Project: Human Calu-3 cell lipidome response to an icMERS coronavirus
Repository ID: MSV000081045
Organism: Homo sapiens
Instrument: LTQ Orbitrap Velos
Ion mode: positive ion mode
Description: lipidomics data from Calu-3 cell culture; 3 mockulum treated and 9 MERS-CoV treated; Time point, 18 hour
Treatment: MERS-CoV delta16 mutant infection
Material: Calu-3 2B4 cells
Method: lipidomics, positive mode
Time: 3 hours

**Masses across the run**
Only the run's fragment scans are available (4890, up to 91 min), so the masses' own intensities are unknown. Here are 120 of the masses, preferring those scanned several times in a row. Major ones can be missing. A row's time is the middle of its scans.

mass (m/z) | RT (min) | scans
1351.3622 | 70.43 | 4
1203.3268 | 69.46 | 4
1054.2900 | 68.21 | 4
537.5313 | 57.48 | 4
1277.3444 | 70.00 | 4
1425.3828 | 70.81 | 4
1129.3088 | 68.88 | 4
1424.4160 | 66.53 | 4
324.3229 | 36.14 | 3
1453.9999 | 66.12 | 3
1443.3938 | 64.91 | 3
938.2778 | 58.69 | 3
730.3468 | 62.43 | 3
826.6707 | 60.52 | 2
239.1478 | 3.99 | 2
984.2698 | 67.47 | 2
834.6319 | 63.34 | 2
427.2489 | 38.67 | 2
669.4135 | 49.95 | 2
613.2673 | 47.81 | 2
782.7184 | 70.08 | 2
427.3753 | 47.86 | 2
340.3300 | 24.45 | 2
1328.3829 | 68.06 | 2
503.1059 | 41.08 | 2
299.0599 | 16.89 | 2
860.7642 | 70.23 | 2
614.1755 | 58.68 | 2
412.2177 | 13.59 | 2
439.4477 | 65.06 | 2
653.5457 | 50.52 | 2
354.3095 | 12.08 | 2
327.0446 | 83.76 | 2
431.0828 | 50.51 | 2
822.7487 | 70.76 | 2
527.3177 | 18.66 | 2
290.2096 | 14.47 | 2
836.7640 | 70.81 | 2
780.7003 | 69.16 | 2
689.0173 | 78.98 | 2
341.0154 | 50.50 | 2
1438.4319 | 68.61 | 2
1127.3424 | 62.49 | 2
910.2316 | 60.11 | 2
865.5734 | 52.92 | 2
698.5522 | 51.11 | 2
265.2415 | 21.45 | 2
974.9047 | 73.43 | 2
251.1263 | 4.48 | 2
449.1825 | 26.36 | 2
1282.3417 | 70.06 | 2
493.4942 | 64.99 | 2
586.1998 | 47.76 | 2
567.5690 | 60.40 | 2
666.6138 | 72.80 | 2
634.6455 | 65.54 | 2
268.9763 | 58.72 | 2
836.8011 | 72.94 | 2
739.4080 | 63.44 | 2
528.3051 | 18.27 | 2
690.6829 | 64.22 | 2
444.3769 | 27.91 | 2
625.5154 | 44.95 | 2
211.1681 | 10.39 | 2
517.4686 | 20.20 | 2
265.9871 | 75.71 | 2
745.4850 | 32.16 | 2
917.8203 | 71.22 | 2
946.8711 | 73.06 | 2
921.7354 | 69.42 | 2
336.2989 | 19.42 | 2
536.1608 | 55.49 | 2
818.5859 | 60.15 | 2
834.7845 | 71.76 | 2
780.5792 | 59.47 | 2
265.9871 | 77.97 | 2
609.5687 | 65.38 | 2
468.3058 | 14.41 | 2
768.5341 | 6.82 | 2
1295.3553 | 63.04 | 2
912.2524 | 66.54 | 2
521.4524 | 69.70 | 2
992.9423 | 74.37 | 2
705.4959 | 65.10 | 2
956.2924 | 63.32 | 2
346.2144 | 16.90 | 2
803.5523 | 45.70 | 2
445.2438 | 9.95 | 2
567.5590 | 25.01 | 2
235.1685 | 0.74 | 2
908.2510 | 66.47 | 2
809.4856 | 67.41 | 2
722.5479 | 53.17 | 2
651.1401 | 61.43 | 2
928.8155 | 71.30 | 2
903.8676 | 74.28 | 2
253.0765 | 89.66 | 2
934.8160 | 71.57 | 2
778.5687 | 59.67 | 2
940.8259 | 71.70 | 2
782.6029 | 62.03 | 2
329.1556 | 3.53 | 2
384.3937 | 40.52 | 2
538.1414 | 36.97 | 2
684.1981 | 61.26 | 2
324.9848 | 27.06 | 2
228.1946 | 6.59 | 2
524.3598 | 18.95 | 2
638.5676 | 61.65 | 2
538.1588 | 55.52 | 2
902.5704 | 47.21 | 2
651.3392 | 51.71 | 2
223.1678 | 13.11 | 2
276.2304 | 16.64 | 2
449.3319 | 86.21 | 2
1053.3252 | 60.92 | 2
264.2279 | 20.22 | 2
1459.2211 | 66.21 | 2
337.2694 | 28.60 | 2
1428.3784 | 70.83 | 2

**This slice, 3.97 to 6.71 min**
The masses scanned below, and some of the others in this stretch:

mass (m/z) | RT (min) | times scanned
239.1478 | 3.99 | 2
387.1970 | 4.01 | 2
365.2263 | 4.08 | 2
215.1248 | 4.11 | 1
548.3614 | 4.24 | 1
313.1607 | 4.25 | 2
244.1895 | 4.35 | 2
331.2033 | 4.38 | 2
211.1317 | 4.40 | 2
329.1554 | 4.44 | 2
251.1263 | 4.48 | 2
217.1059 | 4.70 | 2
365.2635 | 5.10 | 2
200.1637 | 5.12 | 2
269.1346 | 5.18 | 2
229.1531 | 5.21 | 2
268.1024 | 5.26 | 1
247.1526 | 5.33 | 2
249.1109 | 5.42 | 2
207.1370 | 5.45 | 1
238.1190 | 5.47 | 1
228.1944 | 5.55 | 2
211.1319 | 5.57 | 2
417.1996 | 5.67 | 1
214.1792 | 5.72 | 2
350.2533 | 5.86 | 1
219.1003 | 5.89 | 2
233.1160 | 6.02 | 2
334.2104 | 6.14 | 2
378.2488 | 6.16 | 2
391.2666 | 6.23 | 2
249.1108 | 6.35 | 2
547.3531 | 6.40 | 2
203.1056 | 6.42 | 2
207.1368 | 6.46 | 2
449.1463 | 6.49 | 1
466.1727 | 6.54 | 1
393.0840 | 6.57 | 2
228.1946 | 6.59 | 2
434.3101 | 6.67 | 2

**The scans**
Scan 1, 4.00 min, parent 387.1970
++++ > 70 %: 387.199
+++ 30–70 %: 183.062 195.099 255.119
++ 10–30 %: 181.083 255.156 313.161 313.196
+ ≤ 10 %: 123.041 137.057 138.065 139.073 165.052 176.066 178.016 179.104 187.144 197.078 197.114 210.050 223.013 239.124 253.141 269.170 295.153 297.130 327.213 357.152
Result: C17H32NaO8+; most likely C17H32O8 as [M+Na]+. No structure assigned. (p = 0.85).
Peak assignments: 387.199: C17H32NaO8+ precursor | 357.152: C15H26NaO8+ (C2H6 lost) | 313.196: C15H30NaO5+ (C2H2O3 lost) | 313.161: C14H26NaO6+ (C3H6O2 lost) | 297.130: C13H22NaO6+ (C4H10O2 lost) | 295.153: C16H23O5+ | 269.170: C13H26NaO4+ | 255.156: C12H24NaO4+ | 255.119: C11H20NaO5+ | 253.141: C12H22NaO4+ | 239.124: C11H20NaO4+ | 197.114: C9H18NaO3+ | 197.078: C8H14NaO4+ | 195.099: C9H16NaO3+ | 183.062: C7H12NaO4+ | 181.083: C8H14NaO3+ | 179.104: C9H16NaO2+ | 165.052: C7H10NaO3+ | 139.073: C6H12NaO2+ | 137.057: C6H10NaO2+ | 123.041: C5H8NaO2+

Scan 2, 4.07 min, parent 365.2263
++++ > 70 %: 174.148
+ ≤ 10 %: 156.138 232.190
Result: Low-mass fragments fit 156.138 C9H18NO+. Formula candidates: C16H33N2O7+ 0.22. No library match.

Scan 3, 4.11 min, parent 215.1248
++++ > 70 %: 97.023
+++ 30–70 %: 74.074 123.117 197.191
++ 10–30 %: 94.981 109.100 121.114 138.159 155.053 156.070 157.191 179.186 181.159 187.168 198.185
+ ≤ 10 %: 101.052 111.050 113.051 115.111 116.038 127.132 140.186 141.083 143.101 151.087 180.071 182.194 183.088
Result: Low-mass fragments fit 115.111 C7H15O+, 109.100 C8H13+. Formula: undetermined. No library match.

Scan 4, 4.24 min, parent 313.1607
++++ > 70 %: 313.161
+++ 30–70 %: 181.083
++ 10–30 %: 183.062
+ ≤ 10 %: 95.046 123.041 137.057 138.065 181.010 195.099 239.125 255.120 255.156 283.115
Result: C14H26NaO6+; most likely C14H26O6 as [M+Na]+. No structure assigned. (p = 0.88).
Peak assignments: 313.161: C14H26NaO6+ precursor | 255.120: C11H20NaO5+ (C3H6O lost) | 239.125: C11H20NaO4+ (C3H6O2 lost) | 195.099: C9H16NaO3+ | 183.062: C7H12NaO4+ | 181.083: C8H14NaO3+ | 123.041: C5H8NaO2+

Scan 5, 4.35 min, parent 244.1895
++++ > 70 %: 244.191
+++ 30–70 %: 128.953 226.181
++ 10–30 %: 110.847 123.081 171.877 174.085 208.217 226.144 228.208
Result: Best ion formula, uncertain: C13H26NO3+.

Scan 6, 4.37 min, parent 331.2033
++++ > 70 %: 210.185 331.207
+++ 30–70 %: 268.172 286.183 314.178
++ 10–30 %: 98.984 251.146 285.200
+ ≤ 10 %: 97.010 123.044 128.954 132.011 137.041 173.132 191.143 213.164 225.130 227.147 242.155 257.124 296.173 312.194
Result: Losses from the precursor: NH3 to 314.178, CH3NO to 286.183, CH2O2 to 285.200. Formula candidates: C16H31N2O3S+ 0.86. The first would be C16H30N2O3S as [M+H]+. If C16H31N2O3S+: assigned ions: 314.178 C16H28NO3S+, 286.183 C15H28NO2S+, 285.200 C15H29N2OS+, 268.172 C15H26NOS+, 251.146 C15H23OS+, 225.130 C13H21OS+, 210.185 C13H24NO+, 191.143 C13H19O+, 173.132 C13H17+. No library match.

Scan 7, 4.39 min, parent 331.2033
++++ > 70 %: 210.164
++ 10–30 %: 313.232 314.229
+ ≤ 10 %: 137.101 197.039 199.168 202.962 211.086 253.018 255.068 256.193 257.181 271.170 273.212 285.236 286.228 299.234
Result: Ion formula C16H31N2O3S+; adduct and structure open. This scan alone may not settle the call.

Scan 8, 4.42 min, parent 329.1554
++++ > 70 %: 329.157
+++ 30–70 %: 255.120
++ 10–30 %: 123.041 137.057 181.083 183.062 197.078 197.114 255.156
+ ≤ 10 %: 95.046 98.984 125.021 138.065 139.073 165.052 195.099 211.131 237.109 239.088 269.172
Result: Losses from the precursor: C2H2O3 to 255.156, C5H8O4 to 197.114. Formula candidates: C14H26NaO7+ 0.10. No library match.

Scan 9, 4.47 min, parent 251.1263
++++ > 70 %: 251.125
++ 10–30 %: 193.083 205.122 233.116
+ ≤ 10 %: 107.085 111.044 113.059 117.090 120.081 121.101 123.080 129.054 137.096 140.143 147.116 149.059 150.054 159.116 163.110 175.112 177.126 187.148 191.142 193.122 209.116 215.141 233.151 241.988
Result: Losses from the precursor: H2O to 233.116, CH2O2 to 205.122. Low-mass fragments fit 159.116 C12H15+, 147.116 C11H15+, 137.096 C9H13O+, 129.054 C6H9O3+, 111.044 C6H7O2+, 107.085 C8H11+. Formula: undetermined. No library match.

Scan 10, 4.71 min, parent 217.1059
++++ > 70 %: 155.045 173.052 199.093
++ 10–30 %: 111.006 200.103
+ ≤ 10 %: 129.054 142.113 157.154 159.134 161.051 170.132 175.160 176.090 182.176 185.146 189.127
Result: Low-mass fragments fit 129.054 C6H9O3+. Formula: undetermined. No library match.

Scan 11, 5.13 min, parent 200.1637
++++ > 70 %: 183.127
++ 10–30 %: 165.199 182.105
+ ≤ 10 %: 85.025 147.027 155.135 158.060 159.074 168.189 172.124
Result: Best ion formula, uncertain: C11H22NO2+. This scan alone may not settle the call. Some main peaks are unassigned, so the spectrum may be mixed.

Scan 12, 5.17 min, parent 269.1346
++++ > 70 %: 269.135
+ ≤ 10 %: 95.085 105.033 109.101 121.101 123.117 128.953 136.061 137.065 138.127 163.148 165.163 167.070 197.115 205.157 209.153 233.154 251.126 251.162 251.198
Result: Losses from the precursor: H2O to 251.126. Low-mass fragments fit 138.127 C9H16N+, 136.061 C5H6N5+, 123.117 C9H15+, 109.101 C8H13+, 95.085 C7H11+. Possible markers: 136.061 (protonated adenine). Formula: undetermined. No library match.

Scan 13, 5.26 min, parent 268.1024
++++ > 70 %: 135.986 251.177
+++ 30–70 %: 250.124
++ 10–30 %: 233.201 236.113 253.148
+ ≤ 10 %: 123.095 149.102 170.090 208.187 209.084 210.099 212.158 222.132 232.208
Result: Ion formula C10H14N5O4+; adduct and structure open. This scan alone may not settle the call. Some main peaks are unassigned, so the spectrum may be mixed.

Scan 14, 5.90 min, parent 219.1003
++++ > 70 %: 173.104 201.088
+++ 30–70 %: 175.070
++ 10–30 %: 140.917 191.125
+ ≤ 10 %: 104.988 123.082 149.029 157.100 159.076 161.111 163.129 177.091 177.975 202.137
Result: Best ion formula, uncertain: C13H15O3+. Some main peaks are unassigned, so the spectrum may be mixed.

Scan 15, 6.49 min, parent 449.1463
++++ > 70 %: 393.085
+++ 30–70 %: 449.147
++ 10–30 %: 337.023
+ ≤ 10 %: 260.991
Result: Best ion formula, uncertain: C19H31O8P2+. This scan alone may not settle the call. (p = 0.71).
Structure candidates for C19H30O8P2 [M+H]+, most likely first: 0.32 CC(C)(C)c1ccc(OP2(=O)OCC3(COP(=O)(O)OC3)CO2)c(C(C)(C)C)c1 | 0.68 not listed
Peak assignments: 449.147: C19H31O8P2+ precursor | 393.085: C15H23O8P2+ (C4H8 lost) | 337.023: C11H15O8P2+ | 260.991: C5H11O8P2+

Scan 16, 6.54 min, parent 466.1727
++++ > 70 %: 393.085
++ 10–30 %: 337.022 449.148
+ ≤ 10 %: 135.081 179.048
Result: Losses from the precursor: NH3 to 449.148. Formula: undetermined. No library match.

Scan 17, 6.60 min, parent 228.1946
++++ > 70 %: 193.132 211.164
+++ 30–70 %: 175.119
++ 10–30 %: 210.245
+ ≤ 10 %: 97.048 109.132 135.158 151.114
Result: Ion formula C13H26NO2+; adduct and structure open. This scan alone may not settle the call. Some main peaks are unassigned, so the spectrum may be mixed.

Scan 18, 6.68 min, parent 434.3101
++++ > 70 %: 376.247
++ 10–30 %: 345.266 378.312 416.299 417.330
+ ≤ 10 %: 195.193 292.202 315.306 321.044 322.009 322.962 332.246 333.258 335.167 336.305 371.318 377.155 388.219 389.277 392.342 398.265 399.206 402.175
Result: Formula: undetermined. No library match.

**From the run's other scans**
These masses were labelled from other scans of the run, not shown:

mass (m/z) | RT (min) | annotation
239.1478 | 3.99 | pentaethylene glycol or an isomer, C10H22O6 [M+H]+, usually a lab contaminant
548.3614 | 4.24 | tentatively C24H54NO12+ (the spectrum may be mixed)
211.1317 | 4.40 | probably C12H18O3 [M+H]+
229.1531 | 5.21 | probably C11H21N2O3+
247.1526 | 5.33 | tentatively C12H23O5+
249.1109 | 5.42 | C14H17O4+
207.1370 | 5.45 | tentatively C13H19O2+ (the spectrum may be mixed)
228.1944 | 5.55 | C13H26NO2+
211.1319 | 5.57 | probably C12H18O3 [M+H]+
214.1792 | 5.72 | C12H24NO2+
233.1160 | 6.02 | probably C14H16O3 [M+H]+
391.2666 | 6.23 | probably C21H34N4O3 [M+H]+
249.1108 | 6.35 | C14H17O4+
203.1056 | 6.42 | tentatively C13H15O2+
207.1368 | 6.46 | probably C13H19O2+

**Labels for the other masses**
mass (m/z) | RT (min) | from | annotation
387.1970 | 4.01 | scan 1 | probably C17H32O8 [M+Na]+
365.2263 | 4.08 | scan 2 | unlabelled
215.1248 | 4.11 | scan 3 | unlabelled
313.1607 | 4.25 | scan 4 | probably C14H26O6 [M+Na]+
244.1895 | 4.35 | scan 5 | tentatively C13H26NO3+
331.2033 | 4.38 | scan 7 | probably C16H31N2O3S+
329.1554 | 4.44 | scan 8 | unlabelled
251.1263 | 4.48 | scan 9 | unlabelled
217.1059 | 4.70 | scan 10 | unlabelled
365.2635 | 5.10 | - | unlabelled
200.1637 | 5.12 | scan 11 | tentatively C11H22NO2+ (the spectrum may be mixed)
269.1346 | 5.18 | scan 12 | unlabelled
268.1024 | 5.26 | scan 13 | probably C10H14N5O4+ (the spectrum may be mixed)
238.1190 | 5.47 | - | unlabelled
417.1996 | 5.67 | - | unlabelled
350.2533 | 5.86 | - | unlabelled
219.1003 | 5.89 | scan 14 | tentatively C13H15O3+ (the spectrum may be mixed)
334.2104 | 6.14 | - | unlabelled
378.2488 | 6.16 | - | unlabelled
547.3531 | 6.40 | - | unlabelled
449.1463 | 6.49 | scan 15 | tentatively C19H31O8P2+
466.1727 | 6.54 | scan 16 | unlabelled
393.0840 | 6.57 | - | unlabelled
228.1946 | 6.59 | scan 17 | probably C13H26NO2+ (the spectrum may be mixed)
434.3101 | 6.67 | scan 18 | unlabelled